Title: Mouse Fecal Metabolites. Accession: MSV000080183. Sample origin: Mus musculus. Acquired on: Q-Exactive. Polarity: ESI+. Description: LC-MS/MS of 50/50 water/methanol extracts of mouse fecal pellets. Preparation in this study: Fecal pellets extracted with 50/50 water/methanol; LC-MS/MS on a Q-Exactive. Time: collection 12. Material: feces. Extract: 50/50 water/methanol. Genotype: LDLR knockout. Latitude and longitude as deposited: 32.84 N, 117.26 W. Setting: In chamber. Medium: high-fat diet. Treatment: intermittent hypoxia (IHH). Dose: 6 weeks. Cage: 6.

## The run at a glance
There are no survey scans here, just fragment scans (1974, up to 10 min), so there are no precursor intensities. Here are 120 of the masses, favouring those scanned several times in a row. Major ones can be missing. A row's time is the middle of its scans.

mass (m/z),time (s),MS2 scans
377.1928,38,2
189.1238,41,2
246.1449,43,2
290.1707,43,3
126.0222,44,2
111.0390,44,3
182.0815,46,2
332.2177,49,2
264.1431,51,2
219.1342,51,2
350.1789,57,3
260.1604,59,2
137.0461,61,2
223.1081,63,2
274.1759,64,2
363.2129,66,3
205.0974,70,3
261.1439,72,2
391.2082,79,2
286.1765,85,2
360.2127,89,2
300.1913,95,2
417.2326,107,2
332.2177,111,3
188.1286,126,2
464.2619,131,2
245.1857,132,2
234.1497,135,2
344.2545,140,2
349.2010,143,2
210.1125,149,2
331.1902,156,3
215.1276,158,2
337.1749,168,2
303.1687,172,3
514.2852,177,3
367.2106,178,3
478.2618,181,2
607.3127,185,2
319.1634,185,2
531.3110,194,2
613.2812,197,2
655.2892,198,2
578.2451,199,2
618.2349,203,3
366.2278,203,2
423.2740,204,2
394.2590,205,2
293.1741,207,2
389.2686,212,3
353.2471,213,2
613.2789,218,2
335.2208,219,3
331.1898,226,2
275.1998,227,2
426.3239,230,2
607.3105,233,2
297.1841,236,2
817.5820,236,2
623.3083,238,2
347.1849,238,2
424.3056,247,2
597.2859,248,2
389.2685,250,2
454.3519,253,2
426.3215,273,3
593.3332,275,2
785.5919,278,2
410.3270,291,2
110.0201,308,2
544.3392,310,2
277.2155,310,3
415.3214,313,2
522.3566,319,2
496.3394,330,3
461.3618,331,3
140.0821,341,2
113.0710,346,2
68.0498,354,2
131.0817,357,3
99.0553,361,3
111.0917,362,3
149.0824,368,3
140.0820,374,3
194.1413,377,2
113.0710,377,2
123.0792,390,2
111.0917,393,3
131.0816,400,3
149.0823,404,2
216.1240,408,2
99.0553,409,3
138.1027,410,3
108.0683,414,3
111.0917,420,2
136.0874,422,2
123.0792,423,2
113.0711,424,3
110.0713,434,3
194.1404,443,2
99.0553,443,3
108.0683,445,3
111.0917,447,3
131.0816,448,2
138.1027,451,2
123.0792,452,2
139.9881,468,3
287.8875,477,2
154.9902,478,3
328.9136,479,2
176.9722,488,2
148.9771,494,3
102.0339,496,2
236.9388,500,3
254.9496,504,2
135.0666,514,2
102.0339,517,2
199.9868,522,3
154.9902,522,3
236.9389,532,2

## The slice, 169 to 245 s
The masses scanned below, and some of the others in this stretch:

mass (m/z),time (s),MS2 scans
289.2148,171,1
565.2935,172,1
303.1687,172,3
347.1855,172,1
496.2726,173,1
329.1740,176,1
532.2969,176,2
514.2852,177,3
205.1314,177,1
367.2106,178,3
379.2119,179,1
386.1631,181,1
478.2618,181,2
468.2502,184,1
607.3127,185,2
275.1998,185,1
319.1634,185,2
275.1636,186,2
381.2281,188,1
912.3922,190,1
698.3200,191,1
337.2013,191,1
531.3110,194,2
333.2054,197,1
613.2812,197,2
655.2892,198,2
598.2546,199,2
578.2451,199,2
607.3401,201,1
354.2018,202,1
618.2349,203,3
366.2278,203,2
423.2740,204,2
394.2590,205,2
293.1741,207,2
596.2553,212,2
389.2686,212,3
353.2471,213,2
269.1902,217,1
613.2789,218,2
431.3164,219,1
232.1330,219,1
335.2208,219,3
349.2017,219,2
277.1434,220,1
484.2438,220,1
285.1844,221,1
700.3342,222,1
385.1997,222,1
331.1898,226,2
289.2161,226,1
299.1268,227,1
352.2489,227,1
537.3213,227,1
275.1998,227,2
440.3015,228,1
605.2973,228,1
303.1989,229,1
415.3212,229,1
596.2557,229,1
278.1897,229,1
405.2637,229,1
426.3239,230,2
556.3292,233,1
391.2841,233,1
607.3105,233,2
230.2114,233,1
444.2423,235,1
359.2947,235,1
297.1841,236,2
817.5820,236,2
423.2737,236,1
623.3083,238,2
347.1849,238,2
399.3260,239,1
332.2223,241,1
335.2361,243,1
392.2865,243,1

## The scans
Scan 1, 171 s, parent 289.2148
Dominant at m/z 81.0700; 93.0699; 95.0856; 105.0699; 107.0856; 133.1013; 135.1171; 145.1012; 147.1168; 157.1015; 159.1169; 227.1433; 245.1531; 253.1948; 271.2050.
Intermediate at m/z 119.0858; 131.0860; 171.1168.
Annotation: Tentative: Dehydroepiandrosterone (C19H28O2, [M+H]+), CC12CCC3C(CC=C4CC(O)CCC43C)C1CCC2=O, or a close isomer. The isomer androstanedione (CC12CCC3C(CCC4CC(=O)CCC43C)C1CCC2=O) fits about as well.
Peaks: 81.0700 = C6H9+; 93.0699 = C7H9+; 95.0856 = C7H11+; 105.0699 = C8H9+; 107.0856 = C8H11+; 119.0858 = C9H11+; 131.0860 = C10H11+; 133.1013 = C10H13+; 135.1171 = C10H15+; 145.1012 = C11H13+; 147.1168 = C11H15+; 157.1015 = C12H13+; 159.1169 = C12H15+; 171.1168 = C13H15+; 253.1948 = C19H25+ (2 H2O lost); 271.2050 = C19H27O+ (H2O lost)

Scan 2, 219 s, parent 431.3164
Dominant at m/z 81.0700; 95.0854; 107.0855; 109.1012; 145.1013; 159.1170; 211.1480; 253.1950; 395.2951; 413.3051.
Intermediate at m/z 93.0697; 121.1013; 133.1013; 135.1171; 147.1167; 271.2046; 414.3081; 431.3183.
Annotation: Composition C27H43O4+; not identified further. Estimated probability 1.00. Class: Steroids and steroid derivatives.
Peaks: 81.0700 = C6H9+; 93.0697 = C7H9+; 95.0854 = C7H11+; 107.0855 = C8H11+; 109.1012 = C8H13+; 121.1013 = C9H13+; 133.1013 = C10H13+; 135.1171 = C10H15+; 145.1013 = C11H13+; 147.1167 = C11H15+; 159.1170 = C12H15+; 211.1480 = C16H19+; 253.1950 = C19H25+; 271.2046 = C19H27O+; 395.2951 = C27H39O2+ (2 H2O lost); 413.3051 = C27H41O3+ (H2O lost); 431.3183 = C27H43O4+ precursor

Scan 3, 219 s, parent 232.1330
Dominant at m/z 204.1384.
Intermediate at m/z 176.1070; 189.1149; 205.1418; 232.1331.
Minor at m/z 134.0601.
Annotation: Composition C14H18NO2+; not identified further. Estimated probability 1.00.
Peaks: 176.1070 = C11H14NO+ (C3H4O lost); 204.1384 = C13H18NO+ (CO lost); 232.1331 = C14H18NO2+ precursor

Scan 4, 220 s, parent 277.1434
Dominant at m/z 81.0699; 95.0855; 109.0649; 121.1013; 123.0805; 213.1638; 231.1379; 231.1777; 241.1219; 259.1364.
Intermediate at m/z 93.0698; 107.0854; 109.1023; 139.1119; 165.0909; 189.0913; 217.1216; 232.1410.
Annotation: Composition C16H21O4+; not identified further. Estimated probability 0.99.
Peaks: 81.0699 = C6H9+; 93.0698 = C7H9+; 95.0855 = C7H11+; 107.0854 = C8H11+; 109.0649 = C7H9O+; 109.1023 = C8H13+; 121.1013 = C9H13+; 123.0805 = C8H11O+; 139.1119 = C9H15O+; 165.0909 = C10H13O2+; 189.0913 = C12H13O2+ (C4H8O2 lost); 217.1216 = C14H17O2+ (C2H4O2 lost); 231.1379 = C15H19O2+ (CH2O2 lost); 241.1219 = C16H17O2+ (2 H2O lost)

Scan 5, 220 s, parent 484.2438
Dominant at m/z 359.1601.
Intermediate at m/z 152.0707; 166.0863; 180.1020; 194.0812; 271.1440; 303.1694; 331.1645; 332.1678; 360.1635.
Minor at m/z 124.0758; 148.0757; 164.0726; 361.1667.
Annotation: Likely formula C26H33N3O6 ([M+H]+, ion C26H34N3O6+). Estimated probability 0.93. Class: Tetrapyrroles and derivatives.
Peaks: 152.0707 = C8H10NO2+; 166.0863 = C9H12NO2+; 180.1020 = C10H14NO2+; 194.0812 = C10H12NO3+; 271.1440 = C16H19N2O2+; 303.1694 = C17H23N2O3+; 331.1645 = C18H23N2O4+; 359.1601 = C19H23N2O5+

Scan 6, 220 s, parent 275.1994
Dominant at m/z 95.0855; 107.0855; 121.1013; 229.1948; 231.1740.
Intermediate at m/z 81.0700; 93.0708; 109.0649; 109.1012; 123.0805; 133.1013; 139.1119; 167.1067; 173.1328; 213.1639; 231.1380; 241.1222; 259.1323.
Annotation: Composition C18H27O2+; not identified further. Estimated probability 1.00.
Peaks: 81.0700 = C6H9+; 93.0708 = C7H9+; 95.0855 = C7H11+; 107.0855 = C8H11+; 109.0649 = C7H9O+; 109.1012 = C8H13+; 121.1013 = C9H13+; 123.0805 = C8H11O+; 133.1013 = C10H13+; 139.1119 = C9H15O+; 167.1067 = C10H15O2+; 173.1328 = C13H17+; 213.1639 = C16H21+ (C2H6O2 lost); 229.1948 = C17H25+ (CH2O2 lost); 231.1380 = C15H19O2+ (C3H8 lost); 231.1740 = C16H23O+ (C2H4O lost)

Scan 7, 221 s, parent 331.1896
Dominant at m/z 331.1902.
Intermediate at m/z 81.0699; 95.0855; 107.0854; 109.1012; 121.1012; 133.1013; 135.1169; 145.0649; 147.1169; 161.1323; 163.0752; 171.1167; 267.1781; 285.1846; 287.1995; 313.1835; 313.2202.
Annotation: Composition C20H27O4+; not identified further. Estimated probability 1.00.
Peaks: 81.0699 = C6H9+; 95.0855 = C7H11+; 107.0854 = C8H11+; 109.1012 = C8H13+; 121.1012 = C9H13+; 133.1013 = C10H13+; 135.1169 = C10H15+; 145.0649 = C10H9O+; 147.1169 = C11H15+; 161.1323 = C12H17+; 163.0752 = C10H11O2+; 171.1167 = C13H15+; 285.1846 = C19H25O2+ (CH2O2 lost); 287.1995 = C19H27O2+ (CO2 lost); 331.1902 = C20H27O4+ precursor

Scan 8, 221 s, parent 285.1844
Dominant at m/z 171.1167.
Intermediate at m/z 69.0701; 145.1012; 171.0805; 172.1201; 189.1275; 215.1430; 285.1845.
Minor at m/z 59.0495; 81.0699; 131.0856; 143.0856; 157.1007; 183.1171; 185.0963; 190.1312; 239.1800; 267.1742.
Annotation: Composition C19H25O2+; not identified further. Estimated probability 0.99.
Peaks: 69.0701 = C5H9+; 143.0856 = C11H11+; 145.1012 = C11H13+; 157.1007 = C12H13+; 171.0805 = C12H11O+; 171.1167 = C13H15+; 189.1275 = C13H17O+ (C6H8O lost); 215.1430 = C15H19O+ (C4H6O lost); 239.1800 = C18H23+ (CH2O2 lost); 267.1742 = C19H23O+ (H2O lost); 285.1845 = C19H25O2+ precursor

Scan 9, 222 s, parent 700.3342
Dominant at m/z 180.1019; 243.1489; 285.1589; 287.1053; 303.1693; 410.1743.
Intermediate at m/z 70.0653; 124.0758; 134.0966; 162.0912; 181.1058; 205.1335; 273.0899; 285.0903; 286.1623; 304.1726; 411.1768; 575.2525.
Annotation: Likely formula C35H49N5O8S ([M+H]+, ion C35H50N5O8S+). Estimated probability 0.93.
Peaks: 70.0653 = C4H8N+; 124.0758 = C7H10NO+; 134.0966 = C9H12N+; 162.0912 = C10H12NO+; 180.1019 = C10H14NO2+; 205.1335 = C12H17N2O+; 243.1489 = C15H19N2O+; 575.2525 = C28H39N4O7S+
Structure candidates for C35H49N5O8S [M+H]+, most likely first: CCC1=C(C)C(Cc2[nH]c(Cc3[nH]c(CC4NC(=O)C(C)=C4CC)c(C)c3CCC(=O)O)c(CCC(=O)NCCS(=O)(=O)O)c2C)NC1=O (in silico): 0.06; CCC1=C(C)C(Cc2[nH]c(Cc3[nH]c(CC4NC(=O)C(C)=C4CC)c(C)c3CCC(=O)NCCS(=O)(=O)O)c(CCC(=O)O)c2C)NC1=O (in silico): 0.05; other: 0.89

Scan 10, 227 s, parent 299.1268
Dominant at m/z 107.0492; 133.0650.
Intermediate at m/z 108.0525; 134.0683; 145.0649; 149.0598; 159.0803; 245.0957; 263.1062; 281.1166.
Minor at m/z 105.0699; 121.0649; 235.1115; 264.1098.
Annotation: [M+H]+, C18H18O4, O=C1OCC(Cc2cccc(O)c2)C1Cc1cccc(O)c1, Enterolactone [level 2].
Peaks: 105.0699 = C8H9+; 107.0492 = C7H7O+ (*Cc1cccc(O)c1); 121.0649 = C8H9O+; 133.0650 = C9H9O+; 145.0649 = C10H9O+; 149.0598 = C9H9O2+; 159.0803 = C11H11O+; 235.1115 = C17H15O+ (CH2O2 + H2O lost); 245.0957 = C18H13O+ (3 H2O lost); 263.1062 = C18H15O2+ (2 H2O lost); 281.1166 = C18H17O3+ (H2O lost)

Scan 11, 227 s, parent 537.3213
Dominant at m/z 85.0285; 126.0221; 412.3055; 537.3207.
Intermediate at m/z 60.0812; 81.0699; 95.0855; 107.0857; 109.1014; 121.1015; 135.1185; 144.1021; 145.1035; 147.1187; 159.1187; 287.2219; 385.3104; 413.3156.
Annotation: Likely formula C25H48N2O8S ([M+H]+, ion C25H49N2O8S+). Estimated probability 0.94.
Peaks: 60.0812 = C3H10N+; 81.0699 = C6H9+; 85.0285 = C4H5O2+; 95.0855 = C7H11+; 107.0857 = C8H11+; 109.1014 = C8H13+; 121.1015 = C9H13+; 126.0221 = C2H8NO3S+; 144.1021 = C7H14NO2+; 287.2219 = C16H31O4+; 412.3055 = C23H42NO5+; 537.3207 = C25H49N2O8S+ precursor
Structure candidates for C25H48N2O8S [M+H]+, most likely first: C[N+](C)(C)CC(CC(=O)[O-])OC(=O)CCCCCCCCCCCCCCC(=O)NCCS(=O)(=O)O (in silico): 0.21; other: 0.79

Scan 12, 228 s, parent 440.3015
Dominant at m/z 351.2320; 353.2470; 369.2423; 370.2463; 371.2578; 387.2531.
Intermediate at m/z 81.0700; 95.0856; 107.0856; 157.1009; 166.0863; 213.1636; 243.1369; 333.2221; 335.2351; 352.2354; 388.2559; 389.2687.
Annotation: Likely formula C24H38O6 ([M+NH4]+, ion C24H42NO6+). Estimated probability 0.97.
Peaks: 81.0700 = C6H9+; 95.0856 = C7H11+; 107.0856 = C8H11+; 157.1009 = C12H13+; 166.0863 = C9H12NO2+; 213.1636 = C16H21+; 351.2320 = C24H31O2+; 369.2423 = C24H33O3+; 387.2531 = C24H35O4+ (2 H2O + NH3 lost)
Structure candidates for C24H38O6 [M+NH4]+, most likely first: CC(CCC(=O)O)C1CCC2C3C(=O)C(O)C4CC(O)CCC4(C)C3CC(O)C12C: 0.08; CC(CCC(=O)O)C1CCC2C3C(O)CC4CC(O)CCC4(C)C3C(O)C(=O)C12C: 0.05; other: 0.87

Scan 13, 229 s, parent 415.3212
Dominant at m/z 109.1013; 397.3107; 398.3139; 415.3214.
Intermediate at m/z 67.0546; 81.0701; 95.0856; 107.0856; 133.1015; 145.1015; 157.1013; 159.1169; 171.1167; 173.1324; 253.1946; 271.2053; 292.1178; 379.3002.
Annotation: Composition C27H43O3+; not identified further. Estimated probability 1.00.
Peaks: 67.0546 = C5H7+; 81.0701 = C6H9+; 95.0856 = C7H11+; 107.0856 = C8H11+; 109.1013 = C8H13+; 133.1015 = C10H13+; 145.1015 = C11H13+; 157.1013 = C12H13+; 159.1169 = C12H15+; 171.1167 = C13H15+; 173.1324 = C13H17+; 253.1946 = C19H25+; 271.2053 = C19H27O+; 379.3002 = C27H39O+ (2 H2O lost); 397.3107 = C27H41O2+ (H2O lost); 415.3214 = C27H43O3+ precursor

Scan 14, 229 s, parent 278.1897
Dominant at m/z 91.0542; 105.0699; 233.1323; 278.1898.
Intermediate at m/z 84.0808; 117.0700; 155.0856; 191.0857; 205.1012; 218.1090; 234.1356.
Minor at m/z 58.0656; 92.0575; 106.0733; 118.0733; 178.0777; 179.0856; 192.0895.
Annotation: Amitriptyline, C20H23N, [M+H]+, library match (level 2). SMILES CN(C)CCC=C1c2ccccc2CCc2ccccc21 Stereochemistry is not determined.
Peaks: 58.0656 = C3H8N+ dimethyliminium; 84.0808 = C5H10N+; 91.0542 = C7H7+ benzyl/tropylium; 105.0699 = C8H9+; 117.0700 = C9H9+; 155.0856 = C12H11+; 179.0856 = C14H11+ (C6H13N lost); 191.0857 = C15H11+ (C5H13N lost); 205.1012 = C16H13+ (*C=C1c2ccccc2CCc2ccccc21); 218.1090 = C17H14+•; 233.1323 = C18H17+ (C2H7N lost); 278.1898 = C20H24N+ precursor

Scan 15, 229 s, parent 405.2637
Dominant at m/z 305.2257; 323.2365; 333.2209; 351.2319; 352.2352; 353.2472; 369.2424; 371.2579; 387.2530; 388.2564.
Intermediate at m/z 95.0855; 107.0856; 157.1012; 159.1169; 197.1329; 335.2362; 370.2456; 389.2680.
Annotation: Appears at about the same time as scan 12, and together they fit one molecule, C24H38O6, as [M+NH4]+ there and [M+H-H2O]+ here. So this ion is probably C24H37O5+.
Peaks: 95.0855 = C7H11+; 107.0856 = C8H11+; 157.1012 = C12H13+; 159.1169 = C12H15+; 197.1329 = C15H17+; 305.2257 = C23H29+; 323.2365 = C23H31O+; 333.2209 = C24H29O+; 351.2319 = C24H31O2+ (3 H2O lost); 369.2424 = C24H33O3+ (2 H2O lost); 387.2530 = C24H35O4+ (H2O lost)

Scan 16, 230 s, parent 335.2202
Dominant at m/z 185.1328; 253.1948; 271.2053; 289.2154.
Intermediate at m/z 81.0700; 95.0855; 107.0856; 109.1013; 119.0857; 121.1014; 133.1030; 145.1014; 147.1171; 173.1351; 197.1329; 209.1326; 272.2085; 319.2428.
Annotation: Composition C20H31O4+; not identified further. Estimated probability 1.00.
Peaks: 81.0700 = C6H9+; 95.0855 = C7H11+; 107.0856 = C8H11+; 109.1013 = C8H13+; 119.0857 = C9H11+; 121.1014 = C9H13+; 145.1014 = C11H13+; 147.1171 = C11H15+; 185.1328 = C14H17+; 253.1948 = C19H25+; 271.2053 = C19H27O+ (CH2O2 + H2O lost); 289.2154 = C19H29O2+ (CH2O2 lost)

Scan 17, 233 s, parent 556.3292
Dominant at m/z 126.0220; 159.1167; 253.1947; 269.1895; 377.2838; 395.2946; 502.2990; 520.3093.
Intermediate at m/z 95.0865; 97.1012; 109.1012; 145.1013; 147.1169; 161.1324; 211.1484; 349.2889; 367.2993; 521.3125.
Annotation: Likely formula C29H49NO7S ([M+H]+, ion C29H50NO7S+). Estimated probability 0.85.
Peaks: 95.0865 = C7H11+; 97.1012 = C7H13+; 109.1012 = C8H13+; 126.0220 = C2H8NO3S+; 145.1013 = C11H13+; 147.1169 = C11H15+; 159.1167 = C12H15+; 161.1324 = C12H17+; 211.1484 = C16H19+; 253.1947 = C19H25+; 269.1895 = C19H25O+; 349.2889 = C26H37+; 367.2993 = C26H39O+; 377.2838 = C27H37O+; 395.2946 = C27H39O2+; 502.2990 = C29H44NO4S+ (3 H2O lost); 520.3093 = C29H46NO5S+ (2 H2O lost)

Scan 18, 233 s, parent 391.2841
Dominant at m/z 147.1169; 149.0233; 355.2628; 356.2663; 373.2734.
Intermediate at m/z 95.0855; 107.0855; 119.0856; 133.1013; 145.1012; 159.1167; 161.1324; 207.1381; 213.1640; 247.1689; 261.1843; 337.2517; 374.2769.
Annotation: Composition C24H39O4+; not identified further. Estimated probability 1.00. Class: Steroids and steroid derivatives.
Peaks: 95.0855 = C7H11+; 107.0855 = C8H11+; 119.0856 = C9H11+; 133.1013 = C10H13+; 145.1012 = C11H13+; 147.1169 = C11H15+; 149.0233 = C8H5O3+; 159.1167 = C12H15+; 161.1324 = C12H17+; 207.1381 = C13H19O2+; 213.1640 = C16H21+; 247.1689 = C16H23O2+; 261.1843 = C17H25O2+; 337.2517 = C24H33O+ (3 H2O lost); 355.2628 = C24H35O2+ (2 H2O lost); 373.2734 = C24H37O3+ (H2O lost)

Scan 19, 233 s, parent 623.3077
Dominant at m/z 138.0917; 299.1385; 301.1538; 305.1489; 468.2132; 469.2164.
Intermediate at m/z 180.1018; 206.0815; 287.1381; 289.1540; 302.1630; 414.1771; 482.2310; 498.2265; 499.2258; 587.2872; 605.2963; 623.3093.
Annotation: Likely formula C33H42N4O8 ([M+H]+, ion C33H43N4O8+). Estimated probability 0.96.
Peaks: 138.0917 = C8H12NO+; 180.1018 = C10H14NO2+; 206.0815 = C11H12NO3+; 287.1381 = C16H19N2O3+; 289.1540 = C16H21N2O3+; 299.1385 = C17H19N2O3+; 301.1538 = C17H21N2O3+; 302.1630 = C17H22N2O3+•; 305.1489 = C16H21N2O4+; 468.2132 = C25H30N3O6+; 499.2258 = C30H31N2O5+; 587.2872 = C33H39N4O6+ (2 H2O lost); 605.2963 = C33H41N4O7+ (H2O lost); 623.3093 = C33H43N4O8+ precursor

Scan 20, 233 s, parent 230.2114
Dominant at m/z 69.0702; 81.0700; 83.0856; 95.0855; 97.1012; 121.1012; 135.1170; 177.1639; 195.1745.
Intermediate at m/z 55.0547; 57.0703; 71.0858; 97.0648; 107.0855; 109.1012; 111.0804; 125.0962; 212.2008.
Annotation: Composition C13H28NO2+; not identified further. Estimated probability 0.99.
Peaks: 55.0547 = C4H7+; 57.0703 = C4H9+; 69.0702 = C5H9+; 71.0858 = C5H11+; 81.0700 = C6H9+; 83.0856 = C6H11+; 95.0855 = C7H11+; 97.0648 = C6H9O+; 97.1012 = C7H13+; 107.0855 = C8H11+; 109.1012 = C8H13+; 111.0804 = C7H11O+; 121.1012 = C9H13+; 125.0962 = C8H13O+; 135.1170 = C10H15+; 177.1639 = C13H21+ (2 H2O + NH3 lost); 195.1745 = C13H23O+ (H2O + NH3 lost); 212.2008 = C13H26NO+ (H2O lost)

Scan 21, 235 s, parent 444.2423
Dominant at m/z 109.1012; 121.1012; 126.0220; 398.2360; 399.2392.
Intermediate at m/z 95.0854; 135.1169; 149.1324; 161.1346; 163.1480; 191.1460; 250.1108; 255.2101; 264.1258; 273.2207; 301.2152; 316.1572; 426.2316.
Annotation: Likely formula C22H37NO6S ([M+H]+, ion C22H38NO6S+). Estimated probability 0.86.
Peaks: 95.0854 = C7H11+; 109.1012 = C8H13+; 121.1012 = C9H13+; 126.0220 = C2H8NO3S+; 135.1169 = C10H15+; 149.1324 = C11H17+; 163.1480 = C12H19+; 191.1460 = C10H23OS+; 250.1108 = C10H20NO4S+; 255.2101 = C19H27+; 264.1258 = C11H22NO4S+; 273.2207 = C19H29O+; 301.2152 = C20H29O2+; 316.1572 = C15H26NO4S+; 398.2360 = C21H36NO4S+ (CH2O2 lost); 426.2316 = C22H36NO5S+ (H2O lost)

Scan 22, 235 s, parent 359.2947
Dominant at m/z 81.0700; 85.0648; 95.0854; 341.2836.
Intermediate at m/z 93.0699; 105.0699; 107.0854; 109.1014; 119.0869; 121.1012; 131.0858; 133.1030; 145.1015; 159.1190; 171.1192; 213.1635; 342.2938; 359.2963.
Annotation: Composition C24H39O2+; not identified further. Estimated probability 1.00.
Peaks: 81.0700 = C6H9+; 85.0648 = C5H9O+; 93.0699 = C7H9+; 95.0854 = C7H11+; 105.0699 = C8H9+; 107.0854 = C8H11+; 109.1014 = C8H13+; 121.1012 = C9H13+; 131.0858 = C10H11+; 145.1015 = C11H13+; 213.1635 = C16H21+; 341.2836 = C24H37O+ (H2O lost); 342.2938 = C24H38O+•; 359.2963 = C24H39O2+ precursor

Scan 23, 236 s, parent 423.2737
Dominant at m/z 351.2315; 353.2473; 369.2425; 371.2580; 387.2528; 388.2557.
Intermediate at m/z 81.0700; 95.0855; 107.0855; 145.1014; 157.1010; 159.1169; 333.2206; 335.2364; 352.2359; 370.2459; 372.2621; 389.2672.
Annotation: Best ion formula, uncertain: C24H39O6+. Estimated probability 0.62.
Peaks: 81.0700 = C6H9+; 95.0855 = C7H11+; 107.0855 = C8H11+; 145.1014 = C11H13+; 157.1010 = C12H13+; 159.1169 = C12H15+; 333.2206 = C24H29O+; 351.2315 = C24H31O2+; 369.2425 = C24H33O3+ (3 H2O lost); 387.2528 = C24H35O4+ (2 H2O lost)
Structure candidates for C24H38O6 [M+H]+, most likely first: CC(CCC(=O)O)C1CCC2C3C(=O)C(O)C4CC(O)CCC4(C)C3CC(O)C12C: 0.08; CC(CCC(=O)O)C1CCC2C3C(O)CC4CC(O)CCC4(C)C3C(=O)C(O)C12C: 0.07; other: 0.85

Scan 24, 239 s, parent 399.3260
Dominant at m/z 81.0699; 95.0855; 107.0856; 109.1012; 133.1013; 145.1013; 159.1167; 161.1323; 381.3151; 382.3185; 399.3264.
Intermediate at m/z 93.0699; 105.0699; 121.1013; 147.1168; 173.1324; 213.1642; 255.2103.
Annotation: Composition C27H43O2+; not identified further. Estimated probability 1.00. Class: Steroids and steroid derivatives.
Peaks: 81.0699 = C6H9+; 93.0699 = C7H9+; 95.0855 = C7H11+; 105.0699 = C8H9+; 107.0856 = C8H11+; 109.1012 = C8H13+; 121.1013 = C9H13+; 133.1013 = C10H13+; 145.1013 = C11H13+; 147.1168 = C11H15+; 159.1167 = C12H15+; 161.1323 = C12H17+; 173.1324 = C13H17+; 213.1642 = C16H21+; 255.2103 = C19H27+; 381.3151 = C27H41O+ (H2O lost); 399.3264 = C27H43O2+ precursor

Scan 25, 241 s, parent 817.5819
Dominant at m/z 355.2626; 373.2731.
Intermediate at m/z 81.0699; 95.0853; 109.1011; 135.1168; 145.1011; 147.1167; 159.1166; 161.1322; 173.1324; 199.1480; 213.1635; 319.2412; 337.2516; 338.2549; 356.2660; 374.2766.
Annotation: Composition C48H81O10+; not identified further. Estimated probability 1.00. Class: Steroids and steroid derivatives.
Peaks: 81.0699 = C6H9+; 95.0853 = C7H11+; 109.1011 = C8H13+; 135.1168 = C10H15+; 145.1011 = C11H13+; 147.1167 = C11H15+; 159.1166 = C12H15+; 161.1322 = C12H17+; 173.1324 = C13H17+; 199.1480 = C15H19+; 213.1635 = C16H21+; 319.2412 = C24H31+; 337.2516 = C24H33O+; 355.2626 = C24H35O2+; 373.2731 = C24H37O3+

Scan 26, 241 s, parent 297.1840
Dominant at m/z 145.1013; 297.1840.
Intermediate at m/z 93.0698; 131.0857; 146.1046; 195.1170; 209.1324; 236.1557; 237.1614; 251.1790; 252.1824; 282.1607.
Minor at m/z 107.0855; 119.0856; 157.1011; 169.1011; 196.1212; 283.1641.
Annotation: Composition C20H25O2+; not identified further. Estimated probability 1.00.
Peaks: 93.0698 = C7H9+; 107.0855 = C8H11+; 119.0856 = C9H11+; 131.0857 = C10H11+; 145.1013 = C11H13+; 157.1011 = C12H13+; 169.1011 = C13H13+; 195.1170 = C15H15+; 209.1324 = C16H17+ (C4H8O2 lost); 236.1557 = C18H20+•; 251.1790 = C19H23+ (CH2O2 lost); 282.1607 = C19H22O2+•; 297.1840 = C20H25O2+ precursor

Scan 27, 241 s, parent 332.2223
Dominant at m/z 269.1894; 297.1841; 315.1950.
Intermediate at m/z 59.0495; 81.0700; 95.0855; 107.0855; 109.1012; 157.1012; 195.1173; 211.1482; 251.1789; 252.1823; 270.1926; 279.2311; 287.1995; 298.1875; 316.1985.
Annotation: Likely formula C20H26O3 ([M+NH4]+, ion C20H30NO3+). Estimated probability 0.92.
Peaks: 59.0495 = C3H7O+; 81.0700 = C6H9+; 95.0855 = C7H11+; 107.0855 = C8H11+; 109.1012 = C8H13+; 157.1012 = C12H13+; 211.1482 = C16H19+; 251.1789 = C19H23+; 269.1894 = C19H25O+ (CH5NO2 lost); 287.1995 = C19H27O2+ (CH3NO lost); 297.1841 = C20H25O2+ (H2O + NH3 lost); 315.1950 = C20H27O3+ (NH3 lost)

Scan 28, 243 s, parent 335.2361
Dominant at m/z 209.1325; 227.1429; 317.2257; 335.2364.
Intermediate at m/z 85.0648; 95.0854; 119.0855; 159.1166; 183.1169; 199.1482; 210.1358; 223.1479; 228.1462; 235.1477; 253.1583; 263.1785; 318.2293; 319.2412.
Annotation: Best ion formula, uncertain: C24H31O+. May be an in-source fragment. Estimated probability 0.85.
Peaks: 85.0648 = C5H9O+; 95.0854 = C7H11+; 119.0855 = C9H11+; 159.1166 = C12H15+; 183.1169 = C14H15+; 199.1482 = C15H19+; 209.1325 = C16H17+; 223.1479 = C17H19+; 227.1429 = C16H19O+; 235.1477 = C18H19+; 253.1583 = C18H21O+ (C6H10 lost); 263.1785 = C20H23+ (C4H8O lost); 317.2257 = C24H29+ (H2O lost); 335.2364 = C24H31O+ precursor

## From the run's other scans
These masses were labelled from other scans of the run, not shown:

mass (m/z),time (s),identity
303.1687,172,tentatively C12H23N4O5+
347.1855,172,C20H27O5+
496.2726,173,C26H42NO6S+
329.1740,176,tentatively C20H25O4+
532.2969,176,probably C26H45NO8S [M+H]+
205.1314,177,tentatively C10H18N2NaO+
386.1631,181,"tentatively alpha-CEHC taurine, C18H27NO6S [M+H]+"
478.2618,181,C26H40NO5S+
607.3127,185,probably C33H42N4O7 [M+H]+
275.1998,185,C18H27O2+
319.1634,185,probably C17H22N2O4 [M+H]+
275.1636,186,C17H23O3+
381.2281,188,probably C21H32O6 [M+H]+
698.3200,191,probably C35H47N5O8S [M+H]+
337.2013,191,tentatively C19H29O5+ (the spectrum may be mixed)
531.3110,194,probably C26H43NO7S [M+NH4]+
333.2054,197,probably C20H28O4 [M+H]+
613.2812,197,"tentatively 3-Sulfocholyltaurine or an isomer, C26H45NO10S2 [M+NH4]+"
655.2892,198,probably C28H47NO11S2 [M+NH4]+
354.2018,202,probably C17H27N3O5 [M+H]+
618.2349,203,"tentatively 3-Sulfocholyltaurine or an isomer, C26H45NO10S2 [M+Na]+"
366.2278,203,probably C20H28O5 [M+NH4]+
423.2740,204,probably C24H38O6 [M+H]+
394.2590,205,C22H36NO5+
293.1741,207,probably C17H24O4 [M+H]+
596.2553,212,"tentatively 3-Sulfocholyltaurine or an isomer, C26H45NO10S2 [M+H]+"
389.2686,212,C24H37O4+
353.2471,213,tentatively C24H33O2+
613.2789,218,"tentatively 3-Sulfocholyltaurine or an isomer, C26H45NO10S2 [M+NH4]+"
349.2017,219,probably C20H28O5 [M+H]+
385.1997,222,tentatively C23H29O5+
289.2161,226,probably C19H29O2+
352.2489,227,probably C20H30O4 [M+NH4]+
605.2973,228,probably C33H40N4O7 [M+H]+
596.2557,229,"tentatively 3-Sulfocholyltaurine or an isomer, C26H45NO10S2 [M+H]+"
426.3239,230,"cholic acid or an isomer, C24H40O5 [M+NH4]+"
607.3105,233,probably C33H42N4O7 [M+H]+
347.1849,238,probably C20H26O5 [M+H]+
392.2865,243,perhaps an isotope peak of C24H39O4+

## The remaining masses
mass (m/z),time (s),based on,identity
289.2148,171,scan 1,"tentatively Dehydroepiandrosterone or an isomer, C19H28O2 [M+H]+"
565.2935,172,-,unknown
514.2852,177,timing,probably [M+H-H2O]+ of the molecule that gives 532.2969 (C26H45NO8S)
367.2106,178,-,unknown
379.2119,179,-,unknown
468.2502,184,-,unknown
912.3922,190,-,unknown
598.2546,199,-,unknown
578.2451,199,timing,probably [M+H-H2O]+ of the molecule that gives 613.2812 (tentatively 3-Sulfocholyltaurine or an isomer)
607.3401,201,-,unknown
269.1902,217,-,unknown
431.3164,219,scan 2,C27H43O4+
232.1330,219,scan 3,C14H18NO2+
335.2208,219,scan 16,C20H31O4+
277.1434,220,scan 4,C16H21O4+
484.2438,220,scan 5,probably C26H33N3O6 [M+H]+
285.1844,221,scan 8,C19H25O2+
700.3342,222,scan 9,probably C35H49N5O8S [M+H]+
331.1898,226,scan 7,C20H27O4+
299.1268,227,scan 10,"putatively Enterolactone, C18H18O4 [M+H]+"
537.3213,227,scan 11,probably C25H48N2O8S [M+H]+
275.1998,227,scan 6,C18H27O2+
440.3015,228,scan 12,probably C24H38O6 [M+NH4]+
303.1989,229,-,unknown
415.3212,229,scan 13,C27H43O3+
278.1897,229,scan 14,"putatively Amitriptyline, C20H23N [M+H]+"
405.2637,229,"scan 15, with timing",probably [M+H-H2O]+ of the molecule that gives 440.3015 (C24H38O6)
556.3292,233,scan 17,probably C29H49NO7S [M+H]+
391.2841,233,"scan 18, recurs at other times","C24H39O4+ (perhaps background, or a peak's tail)"
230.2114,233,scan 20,C13H28NO2+
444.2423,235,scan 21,probably C22H37NO6S [M+H]+
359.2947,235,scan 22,C24H39O2+
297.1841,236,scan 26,C20H25O2+
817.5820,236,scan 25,C48H81O10+
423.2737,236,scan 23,tentatively C24H39O6+
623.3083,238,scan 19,probably C33H42N4O8 [M+H]+
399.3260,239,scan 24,C27H43O2+
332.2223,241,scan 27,probably C20H26O3 [M+NH4]+
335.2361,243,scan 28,tentatively C24H31O+

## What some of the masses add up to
- At 176 s, 2 masses probably come from one molecule, C26H45NO8S: 532.2969 [M+H]+ and 514.2852 [M+H-H2O]+.
- At 197 s, 2 masses probably come from one molecule, tentatively 3-Sulfocholyltaurine or an isomer (C26H45NO10S2): 613.2812 [M+NH4]+ and 578.2451 [M+H-H2O]+.
- At 228 s, 2 masses probably come from one molecule, C24H38O6: 440.3015 [M+NH4]+ and 405.2637 [M+H-H2O]+.